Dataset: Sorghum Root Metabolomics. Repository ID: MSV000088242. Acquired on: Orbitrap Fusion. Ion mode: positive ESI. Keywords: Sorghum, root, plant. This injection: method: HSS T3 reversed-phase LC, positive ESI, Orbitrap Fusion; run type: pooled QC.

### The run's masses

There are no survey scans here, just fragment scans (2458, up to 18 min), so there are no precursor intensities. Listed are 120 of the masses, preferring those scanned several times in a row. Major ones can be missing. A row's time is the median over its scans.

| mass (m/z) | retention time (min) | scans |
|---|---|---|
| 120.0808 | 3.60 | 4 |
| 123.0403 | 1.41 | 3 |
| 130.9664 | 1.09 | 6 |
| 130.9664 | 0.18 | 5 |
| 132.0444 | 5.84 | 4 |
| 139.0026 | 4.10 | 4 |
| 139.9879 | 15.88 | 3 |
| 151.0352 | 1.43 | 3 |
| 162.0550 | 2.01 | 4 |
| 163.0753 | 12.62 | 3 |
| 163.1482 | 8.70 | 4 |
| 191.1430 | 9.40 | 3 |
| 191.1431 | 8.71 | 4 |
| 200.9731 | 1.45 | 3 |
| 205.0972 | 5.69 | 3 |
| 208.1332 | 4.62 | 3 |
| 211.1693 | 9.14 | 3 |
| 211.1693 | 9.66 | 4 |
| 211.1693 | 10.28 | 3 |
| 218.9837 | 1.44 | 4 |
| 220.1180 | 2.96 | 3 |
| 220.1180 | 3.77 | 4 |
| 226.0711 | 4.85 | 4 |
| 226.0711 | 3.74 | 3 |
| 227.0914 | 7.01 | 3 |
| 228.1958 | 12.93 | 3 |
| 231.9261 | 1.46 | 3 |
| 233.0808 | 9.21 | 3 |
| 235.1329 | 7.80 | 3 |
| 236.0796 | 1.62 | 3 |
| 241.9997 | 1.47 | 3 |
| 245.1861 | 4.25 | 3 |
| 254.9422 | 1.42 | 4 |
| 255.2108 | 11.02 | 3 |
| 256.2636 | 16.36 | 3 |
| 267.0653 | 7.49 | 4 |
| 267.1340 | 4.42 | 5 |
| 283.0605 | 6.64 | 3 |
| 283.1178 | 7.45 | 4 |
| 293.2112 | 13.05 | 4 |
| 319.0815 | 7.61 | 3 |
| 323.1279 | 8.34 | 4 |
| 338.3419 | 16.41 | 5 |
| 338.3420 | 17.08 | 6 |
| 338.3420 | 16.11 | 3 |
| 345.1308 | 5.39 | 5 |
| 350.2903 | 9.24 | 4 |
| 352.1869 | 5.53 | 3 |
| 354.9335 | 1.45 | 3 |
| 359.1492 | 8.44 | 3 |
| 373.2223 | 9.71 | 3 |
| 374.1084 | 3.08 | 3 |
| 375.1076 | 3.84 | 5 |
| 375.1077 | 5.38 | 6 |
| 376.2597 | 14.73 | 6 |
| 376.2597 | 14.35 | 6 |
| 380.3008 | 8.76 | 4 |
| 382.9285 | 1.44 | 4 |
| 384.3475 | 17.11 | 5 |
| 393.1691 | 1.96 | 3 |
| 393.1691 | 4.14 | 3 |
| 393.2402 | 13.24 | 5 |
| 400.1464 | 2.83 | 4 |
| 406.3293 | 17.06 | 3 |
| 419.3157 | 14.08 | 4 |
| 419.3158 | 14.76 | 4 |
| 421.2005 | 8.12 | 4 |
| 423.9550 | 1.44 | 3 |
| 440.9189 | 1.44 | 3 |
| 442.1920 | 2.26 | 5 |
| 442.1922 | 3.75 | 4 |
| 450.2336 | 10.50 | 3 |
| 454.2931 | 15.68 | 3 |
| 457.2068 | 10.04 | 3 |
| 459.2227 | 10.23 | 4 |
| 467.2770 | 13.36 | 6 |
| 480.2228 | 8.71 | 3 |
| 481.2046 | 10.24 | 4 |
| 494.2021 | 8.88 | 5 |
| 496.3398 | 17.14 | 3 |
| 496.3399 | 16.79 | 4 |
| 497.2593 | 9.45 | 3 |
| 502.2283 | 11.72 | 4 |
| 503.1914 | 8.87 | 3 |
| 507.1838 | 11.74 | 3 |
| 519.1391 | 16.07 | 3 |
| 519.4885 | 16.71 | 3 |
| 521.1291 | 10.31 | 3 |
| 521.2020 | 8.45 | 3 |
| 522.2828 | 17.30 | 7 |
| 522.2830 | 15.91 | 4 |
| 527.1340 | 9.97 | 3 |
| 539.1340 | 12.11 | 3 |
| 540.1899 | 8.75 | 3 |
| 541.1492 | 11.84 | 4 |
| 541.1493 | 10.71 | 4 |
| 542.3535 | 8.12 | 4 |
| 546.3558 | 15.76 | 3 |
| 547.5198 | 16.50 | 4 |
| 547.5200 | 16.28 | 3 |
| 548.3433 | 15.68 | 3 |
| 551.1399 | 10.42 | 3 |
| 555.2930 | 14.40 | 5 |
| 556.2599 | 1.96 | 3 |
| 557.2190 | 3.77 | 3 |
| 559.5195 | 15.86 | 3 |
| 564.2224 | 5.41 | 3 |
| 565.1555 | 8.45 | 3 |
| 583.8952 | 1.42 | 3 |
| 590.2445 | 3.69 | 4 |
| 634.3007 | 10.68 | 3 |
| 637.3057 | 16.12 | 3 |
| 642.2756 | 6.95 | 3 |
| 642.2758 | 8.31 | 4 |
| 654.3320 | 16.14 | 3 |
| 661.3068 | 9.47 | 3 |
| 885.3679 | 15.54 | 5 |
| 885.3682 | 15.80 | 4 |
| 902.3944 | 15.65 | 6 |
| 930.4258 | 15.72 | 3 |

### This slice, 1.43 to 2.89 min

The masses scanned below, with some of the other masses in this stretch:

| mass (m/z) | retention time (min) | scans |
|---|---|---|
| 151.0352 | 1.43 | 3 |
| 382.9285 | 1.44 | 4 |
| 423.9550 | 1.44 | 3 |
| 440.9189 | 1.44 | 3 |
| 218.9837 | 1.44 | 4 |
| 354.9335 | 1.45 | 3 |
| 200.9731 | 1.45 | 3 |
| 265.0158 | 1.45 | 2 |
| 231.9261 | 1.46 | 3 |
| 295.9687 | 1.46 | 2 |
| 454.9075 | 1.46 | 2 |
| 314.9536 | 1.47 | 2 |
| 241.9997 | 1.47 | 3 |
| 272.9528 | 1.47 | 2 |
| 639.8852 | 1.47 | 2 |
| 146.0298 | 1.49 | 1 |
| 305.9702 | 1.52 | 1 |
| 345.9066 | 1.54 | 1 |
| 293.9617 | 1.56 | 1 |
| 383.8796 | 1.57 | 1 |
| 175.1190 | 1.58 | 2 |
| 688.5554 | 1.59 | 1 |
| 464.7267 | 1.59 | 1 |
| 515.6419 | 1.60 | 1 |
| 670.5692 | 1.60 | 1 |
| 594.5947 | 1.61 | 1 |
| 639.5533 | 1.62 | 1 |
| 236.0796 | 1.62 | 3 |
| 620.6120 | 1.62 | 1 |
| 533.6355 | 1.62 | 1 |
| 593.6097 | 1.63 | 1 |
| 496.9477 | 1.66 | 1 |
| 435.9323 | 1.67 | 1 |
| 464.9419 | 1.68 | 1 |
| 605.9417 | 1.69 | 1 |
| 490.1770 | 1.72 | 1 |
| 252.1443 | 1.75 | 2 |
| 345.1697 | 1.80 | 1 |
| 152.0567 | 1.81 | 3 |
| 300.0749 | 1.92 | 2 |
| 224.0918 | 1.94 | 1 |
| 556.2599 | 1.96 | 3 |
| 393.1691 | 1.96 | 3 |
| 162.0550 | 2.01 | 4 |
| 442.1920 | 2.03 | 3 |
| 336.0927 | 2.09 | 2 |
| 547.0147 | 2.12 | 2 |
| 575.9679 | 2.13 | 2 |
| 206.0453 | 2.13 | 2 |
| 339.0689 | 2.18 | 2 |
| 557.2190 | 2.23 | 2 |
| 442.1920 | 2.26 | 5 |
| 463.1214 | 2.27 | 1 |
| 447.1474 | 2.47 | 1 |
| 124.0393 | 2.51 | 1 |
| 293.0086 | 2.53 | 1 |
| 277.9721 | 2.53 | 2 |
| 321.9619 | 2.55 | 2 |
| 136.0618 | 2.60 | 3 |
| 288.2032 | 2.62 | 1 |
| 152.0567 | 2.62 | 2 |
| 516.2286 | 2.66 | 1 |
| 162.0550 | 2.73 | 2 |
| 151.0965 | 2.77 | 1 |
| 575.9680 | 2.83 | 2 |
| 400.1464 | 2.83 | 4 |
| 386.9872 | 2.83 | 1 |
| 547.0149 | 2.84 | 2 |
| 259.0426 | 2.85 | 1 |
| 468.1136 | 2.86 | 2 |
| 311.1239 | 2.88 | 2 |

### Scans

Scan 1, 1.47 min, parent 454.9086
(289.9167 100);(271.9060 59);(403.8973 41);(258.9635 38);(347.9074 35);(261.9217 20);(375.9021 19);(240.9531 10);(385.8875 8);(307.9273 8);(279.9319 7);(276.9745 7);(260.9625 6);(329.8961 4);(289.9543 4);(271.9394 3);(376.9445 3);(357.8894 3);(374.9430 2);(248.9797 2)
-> Reads as inorganic or metal-containing ion.

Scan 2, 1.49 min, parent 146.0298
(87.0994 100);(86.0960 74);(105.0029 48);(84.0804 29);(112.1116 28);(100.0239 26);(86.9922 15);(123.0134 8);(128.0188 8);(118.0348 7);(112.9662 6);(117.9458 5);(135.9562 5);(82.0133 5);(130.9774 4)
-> Losses from the precursor: CH2O2 to 100.0239.

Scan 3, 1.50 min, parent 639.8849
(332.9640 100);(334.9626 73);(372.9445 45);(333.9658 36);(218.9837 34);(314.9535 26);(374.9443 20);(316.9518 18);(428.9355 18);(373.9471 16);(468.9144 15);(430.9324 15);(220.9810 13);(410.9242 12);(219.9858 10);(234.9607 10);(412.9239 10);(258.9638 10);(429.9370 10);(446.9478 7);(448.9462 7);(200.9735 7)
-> Reads as inorganic or metal-containing ion.

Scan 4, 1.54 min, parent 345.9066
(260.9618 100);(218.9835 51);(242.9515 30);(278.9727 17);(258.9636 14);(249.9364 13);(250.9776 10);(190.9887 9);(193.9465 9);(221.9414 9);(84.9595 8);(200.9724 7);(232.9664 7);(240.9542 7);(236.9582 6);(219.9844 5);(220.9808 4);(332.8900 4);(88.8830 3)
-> Reads as inorganic or metal-containing ion.

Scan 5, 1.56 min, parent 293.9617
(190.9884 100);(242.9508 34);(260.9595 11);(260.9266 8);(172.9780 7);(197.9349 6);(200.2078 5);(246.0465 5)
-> Reads as inorganic or metal-containing ion.

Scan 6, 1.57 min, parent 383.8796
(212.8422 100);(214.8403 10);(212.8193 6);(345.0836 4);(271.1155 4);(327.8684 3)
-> Reads as inorganic or metal-containing ion.

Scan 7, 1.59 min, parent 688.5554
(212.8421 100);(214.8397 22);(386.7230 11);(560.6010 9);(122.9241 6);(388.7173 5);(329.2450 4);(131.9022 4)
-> Reads as inorganic or metal-containing ion.

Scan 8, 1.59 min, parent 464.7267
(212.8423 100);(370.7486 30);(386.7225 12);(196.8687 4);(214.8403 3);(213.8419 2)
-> Reads as inorganic or metal-containing ion.

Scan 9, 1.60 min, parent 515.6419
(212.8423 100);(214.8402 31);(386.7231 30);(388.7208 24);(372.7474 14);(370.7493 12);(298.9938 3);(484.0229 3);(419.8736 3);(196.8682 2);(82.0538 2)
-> Reads as inorganic or metal-containing ion.

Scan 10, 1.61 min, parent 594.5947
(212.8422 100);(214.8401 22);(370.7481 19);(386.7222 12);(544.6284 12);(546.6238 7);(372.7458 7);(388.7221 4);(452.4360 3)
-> Reads as inorganic or metal-containing ion.

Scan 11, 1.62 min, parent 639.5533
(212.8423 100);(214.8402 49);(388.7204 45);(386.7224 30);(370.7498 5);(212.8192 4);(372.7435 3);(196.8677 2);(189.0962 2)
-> Reads as inorganic or metal-containing ion.

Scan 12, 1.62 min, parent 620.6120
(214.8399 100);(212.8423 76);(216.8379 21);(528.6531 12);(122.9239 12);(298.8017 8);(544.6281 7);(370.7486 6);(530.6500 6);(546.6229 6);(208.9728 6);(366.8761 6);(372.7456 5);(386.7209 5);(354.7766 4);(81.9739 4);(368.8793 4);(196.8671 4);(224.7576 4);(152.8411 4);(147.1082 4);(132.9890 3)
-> Reads as inorganic or metal-containing ion.

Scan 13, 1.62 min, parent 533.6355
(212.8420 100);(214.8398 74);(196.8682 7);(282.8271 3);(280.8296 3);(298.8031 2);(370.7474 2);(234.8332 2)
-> Reads as inorganic or metal-containing ion.

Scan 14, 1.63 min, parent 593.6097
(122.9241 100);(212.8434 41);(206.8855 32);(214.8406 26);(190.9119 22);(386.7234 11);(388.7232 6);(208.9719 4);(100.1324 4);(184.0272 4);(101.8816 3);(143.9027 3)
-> Reads as inorganic or metal-containing ion.

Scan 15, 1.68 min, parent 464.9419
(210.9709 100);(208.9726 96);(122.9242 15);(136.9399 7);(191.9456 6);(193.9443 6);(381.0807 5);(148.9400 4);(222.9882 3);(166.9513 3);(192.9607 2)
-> Reads as inorganic or metal-containing ion.

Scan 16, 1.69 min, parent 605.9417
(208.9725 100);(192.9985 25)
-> Reads as inorganic or metal-containing ion.

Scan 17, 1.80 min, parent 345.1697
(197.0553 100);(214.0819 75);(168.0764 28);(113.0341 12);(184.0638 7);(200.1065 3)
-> Fragments with one fitting formula: 168.0764 C7H10N3O2+, 113.0341 C4H5N2O2+.

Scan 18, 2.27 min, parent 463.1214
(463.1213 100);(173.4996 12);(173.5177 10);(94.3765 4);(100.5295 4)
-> Ion formula C17H28KO12+; adduct and structure open. Another ion of the same compound would help confirm this.

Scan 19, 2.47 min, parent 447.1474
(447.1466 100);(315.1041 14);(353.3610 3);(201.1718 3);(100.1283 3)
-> Ion formula probably C17H28NaO12+.
Annotated peaks: 447.1466: C17H28NaO12+ (precursor) | 315.1041: C12H20NaO8+ (C5H8O4 lost)

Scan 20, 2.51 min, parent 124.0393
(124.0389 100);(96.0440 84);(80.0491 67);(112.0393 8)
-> Likely nicotinic acid, O=C(O)c1cccnc1 or a close isomer (C6H5NO2, [M+H]+).
Possible structures for C6H5NO2 [M+H]+ (probability): nicotinic acid, O=C(O)c1cccnc1, p=37% | Isonicotinic acid, O=C(O)c1ccncc1, p=7% | 1,4-dihydrofuro[3,4-b]pyrrol-6-one, O=C1OCc2cc[nH]c21, p=3% | none of these, p=53%
Annotated peaks: 124.0389: C6H6NO2+ (precursor) | 96.0440: C5H6NO+ (CO lost) | 80.0491: C5H6N+ (CO2 lost)

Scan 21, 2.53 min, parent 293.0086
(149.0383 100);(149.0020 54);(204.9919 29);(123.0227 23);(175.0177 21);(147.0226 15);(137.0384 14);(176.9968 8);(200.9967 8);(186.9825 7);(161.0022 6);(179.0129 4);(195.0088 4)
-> Formula candidates: C8H11N2O6P2+ 0.14.

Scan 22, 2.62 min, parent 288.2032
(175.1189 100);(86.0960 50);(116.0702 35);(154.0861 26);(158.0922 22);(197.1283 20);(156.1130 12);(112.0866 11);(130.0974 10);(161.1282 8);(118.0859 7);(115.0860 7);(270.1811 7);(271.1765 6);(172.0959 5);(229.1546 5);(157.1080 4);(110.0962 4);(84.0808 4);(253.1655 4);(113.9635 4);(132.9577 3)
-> C12H26N5O3+; most likely C12H25N5O3 as [M+H]+. No structure assigned.
Possible structures for C12H25N5O3 [M+H]+ (probability): LR dipeptide, CC(C)CC(N)C(=O)NC(CCCN=C(N)N)C(=O)O, p=24% | isoleucylarginine, CCC(C)C(N)C(=O)NC(CCCN=C(N)N)C(=O)O, p=13% | none of these, p=63%
Annotated peaks: 271.1765: C12H23N4O3+ (NH3 lost) | 229.1546: C11H21N2O3+ (CH5N3 lost) | 197.1283: C10H17N2O2+ (C2H9N3O lost) | 175.1189: C6H15N4O2+ (C6H11NO lost) | 172.0959: C8H14NO3+ (C4H12N4 lost) | 161.1282: C7H17N2O2+ (C5H9N3O lost) | 158.0922: C6H12N3O2+ (C6H14N2O lost) | 157.1080: C6H13N4O+ (C6H13NO2 lost) | 156.1130: C7H14N3O+ (C5H12N2O2 lost) | 154.0861: C8H12NO2+ (C4H14N4O lost) | 130.0974: C5H12N3O+ (C7H14N2O2 lost) | 118.0859: C5H12NO2+ (C7H14N4O lost) | 116.0702: C5H10NO2+ (C7H16N4O lost) | 115.0860: C5H11N2O+ (C7H15N3O2 lost) | 112.0866: C5H10N3+ (C7H16N2O3 lost) | 110.0962: C7H12N+ (C5H14N4O3 lost) | 86.0960: C5H12N+ | 84.0808: C5H10N+

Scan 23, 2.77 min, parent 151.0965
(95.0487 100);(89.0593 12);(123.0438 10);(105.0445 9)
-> C6H15O4+; most likely C6H14O4 as [M+H]+. No structure assigned.

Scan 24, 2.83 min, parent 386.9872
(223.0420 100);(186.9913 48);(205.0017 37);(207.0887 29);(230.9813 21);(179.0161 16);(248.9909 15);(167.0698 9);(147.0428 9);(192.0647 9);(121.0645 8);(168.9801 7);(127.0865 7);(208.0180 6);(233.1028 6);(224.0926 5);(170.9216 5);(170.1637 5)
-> Fragments with one fitting formula: 167.0698 C9H11O3+, 127.0865 C6H11N2O+, 121.0645 C8H9O+.

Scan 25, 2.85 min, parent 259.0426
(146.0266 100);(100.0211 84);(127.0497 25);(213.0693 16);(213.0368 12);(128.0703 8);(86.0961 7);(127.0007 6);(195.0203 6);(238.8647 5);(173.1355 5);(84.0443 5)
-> Losses from the precursor: CH2O2 to 213.0368. Fragments with one fitting formula: 127.0497 C5H7N2O2+.

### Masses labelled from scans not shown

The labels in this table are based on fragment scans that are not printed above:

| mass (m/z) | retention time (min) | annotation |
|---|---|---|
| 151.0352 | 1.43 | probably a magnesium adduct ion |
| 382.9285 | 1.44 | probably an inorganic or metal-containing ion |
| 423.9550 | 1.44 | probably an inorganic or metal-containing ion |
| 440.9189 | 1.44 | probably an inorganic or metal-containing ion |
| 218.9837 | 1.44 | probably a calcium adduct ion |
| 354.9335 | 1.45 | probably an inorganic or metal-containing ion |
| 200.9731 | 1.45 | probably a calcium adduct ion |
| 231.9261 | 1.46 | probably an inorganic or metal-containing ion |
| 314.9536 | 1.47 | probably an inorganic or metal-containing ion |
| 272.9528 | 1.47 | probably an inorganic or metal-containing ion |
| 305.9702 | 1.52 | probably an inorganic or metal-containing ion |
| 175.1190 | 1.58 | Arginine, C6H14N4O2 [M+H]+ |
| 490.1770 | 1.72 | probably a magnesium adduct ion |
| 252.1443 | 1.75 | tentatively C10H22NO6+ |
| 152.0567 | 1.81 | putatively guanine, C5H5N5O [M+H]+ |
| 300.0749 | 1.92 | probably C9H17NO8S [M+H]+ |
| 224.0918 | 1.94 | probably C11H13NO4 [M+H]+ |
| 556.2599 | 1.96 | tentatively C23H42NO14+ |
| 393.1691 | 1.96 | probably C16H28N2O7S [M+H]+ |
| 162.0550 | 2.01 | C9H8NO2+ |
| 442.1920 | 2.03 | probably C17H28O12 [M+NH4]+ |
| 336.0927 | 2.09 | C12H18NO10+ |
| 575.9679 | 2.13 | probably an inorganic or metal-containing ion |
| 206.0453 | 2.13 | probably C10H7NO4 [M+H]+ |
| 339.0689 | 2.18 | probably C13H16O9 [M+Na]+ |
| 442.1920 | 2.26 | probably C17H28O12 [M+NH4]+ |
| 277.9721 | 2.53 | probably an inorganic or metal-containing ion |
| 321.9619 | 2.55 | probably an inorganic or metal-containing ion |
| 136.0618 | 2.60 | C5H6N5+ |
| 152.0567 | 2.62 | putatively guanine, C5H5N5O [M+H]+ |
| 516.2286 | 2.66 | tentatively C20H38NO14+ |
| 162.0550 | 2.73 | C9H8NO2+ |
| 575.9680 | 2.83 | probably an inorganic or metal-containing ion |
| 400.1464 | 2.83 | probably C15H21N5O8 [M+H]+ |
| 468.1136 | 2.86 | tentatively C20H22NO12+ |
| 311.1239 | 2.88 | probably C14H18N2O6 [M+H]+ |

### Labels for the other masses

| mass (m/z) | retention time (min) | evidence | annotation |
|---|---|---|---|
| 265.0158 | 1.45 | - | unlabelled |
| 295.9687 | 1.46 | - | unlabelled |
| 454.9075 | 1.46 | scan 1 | probably an inorganic or metal-containing ion |
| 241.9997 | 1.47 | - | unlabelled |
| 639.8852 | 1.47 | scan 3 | probably an inorganic or metal-containing ion |
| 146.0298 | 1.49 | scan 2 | unlabelled |
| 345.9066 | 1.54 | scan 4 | probably an inorganic or metal-containing ion |
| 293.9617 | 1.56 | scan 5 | probably an inorganic or metal-containing ion |
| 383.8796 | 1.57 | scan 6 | probably an inorganic or metal-containing ion |
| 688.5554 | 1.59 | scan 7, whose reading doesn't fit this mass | unlabelled |
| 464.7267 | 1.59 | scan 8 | probably an inorganic or metal-containing ion |
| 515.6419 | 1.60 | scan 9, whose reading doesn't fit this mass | unlabelled |
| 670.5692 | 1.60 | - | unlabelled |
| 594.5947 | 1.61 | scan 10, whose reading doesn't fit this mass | unlabelled |
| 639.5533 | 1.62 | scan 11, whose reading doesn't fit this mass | unlabelled |
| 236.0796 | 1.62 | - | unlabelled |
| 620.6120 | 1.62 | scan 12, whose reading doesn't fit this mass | unlabelled |
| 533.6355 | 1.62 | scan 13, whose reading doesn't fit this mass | unlabelled |
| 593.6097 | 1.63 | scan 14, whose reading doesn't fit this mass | unlabelled |
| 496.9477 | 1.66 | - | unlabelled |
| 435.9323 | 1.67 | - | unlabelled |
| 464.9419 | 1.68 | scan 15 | probably an inorganic or metal-containing ion |
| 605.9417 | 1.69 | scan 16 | probably an inorganic or metal-containing ion |
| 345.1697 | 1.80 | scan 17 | unlabelled |
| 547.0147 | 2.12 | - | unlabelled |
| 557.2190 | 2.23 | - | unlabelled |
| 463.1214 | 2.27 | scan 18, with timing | probably [M+K]+ of the molecule that gives 442.1920 (C17H28O12) |
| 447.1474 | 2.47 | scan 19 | tentatively C17H28NaO12+ |
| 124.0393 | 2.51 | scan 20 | likely nicotinic acid or an isomer, C6H5NO2 [M+H]+ |
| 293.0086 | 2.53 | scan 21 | unlabelled |
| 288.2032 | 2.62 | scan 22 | probably C12H25N5O3 [M+H]+ |
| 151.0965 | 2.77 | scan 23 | probably C6H14O4 [M+H]+ |
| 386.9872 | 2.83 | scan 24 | unlabelled |
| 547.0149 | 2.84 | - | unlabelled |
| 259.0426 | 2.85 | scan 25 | unlabelled |

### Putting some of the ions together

- At 2.26 min, 2 masses probably come from one molecule, C17H28O12: 442.1920 [M+NH4]+ and 463.1214 [M+K]+.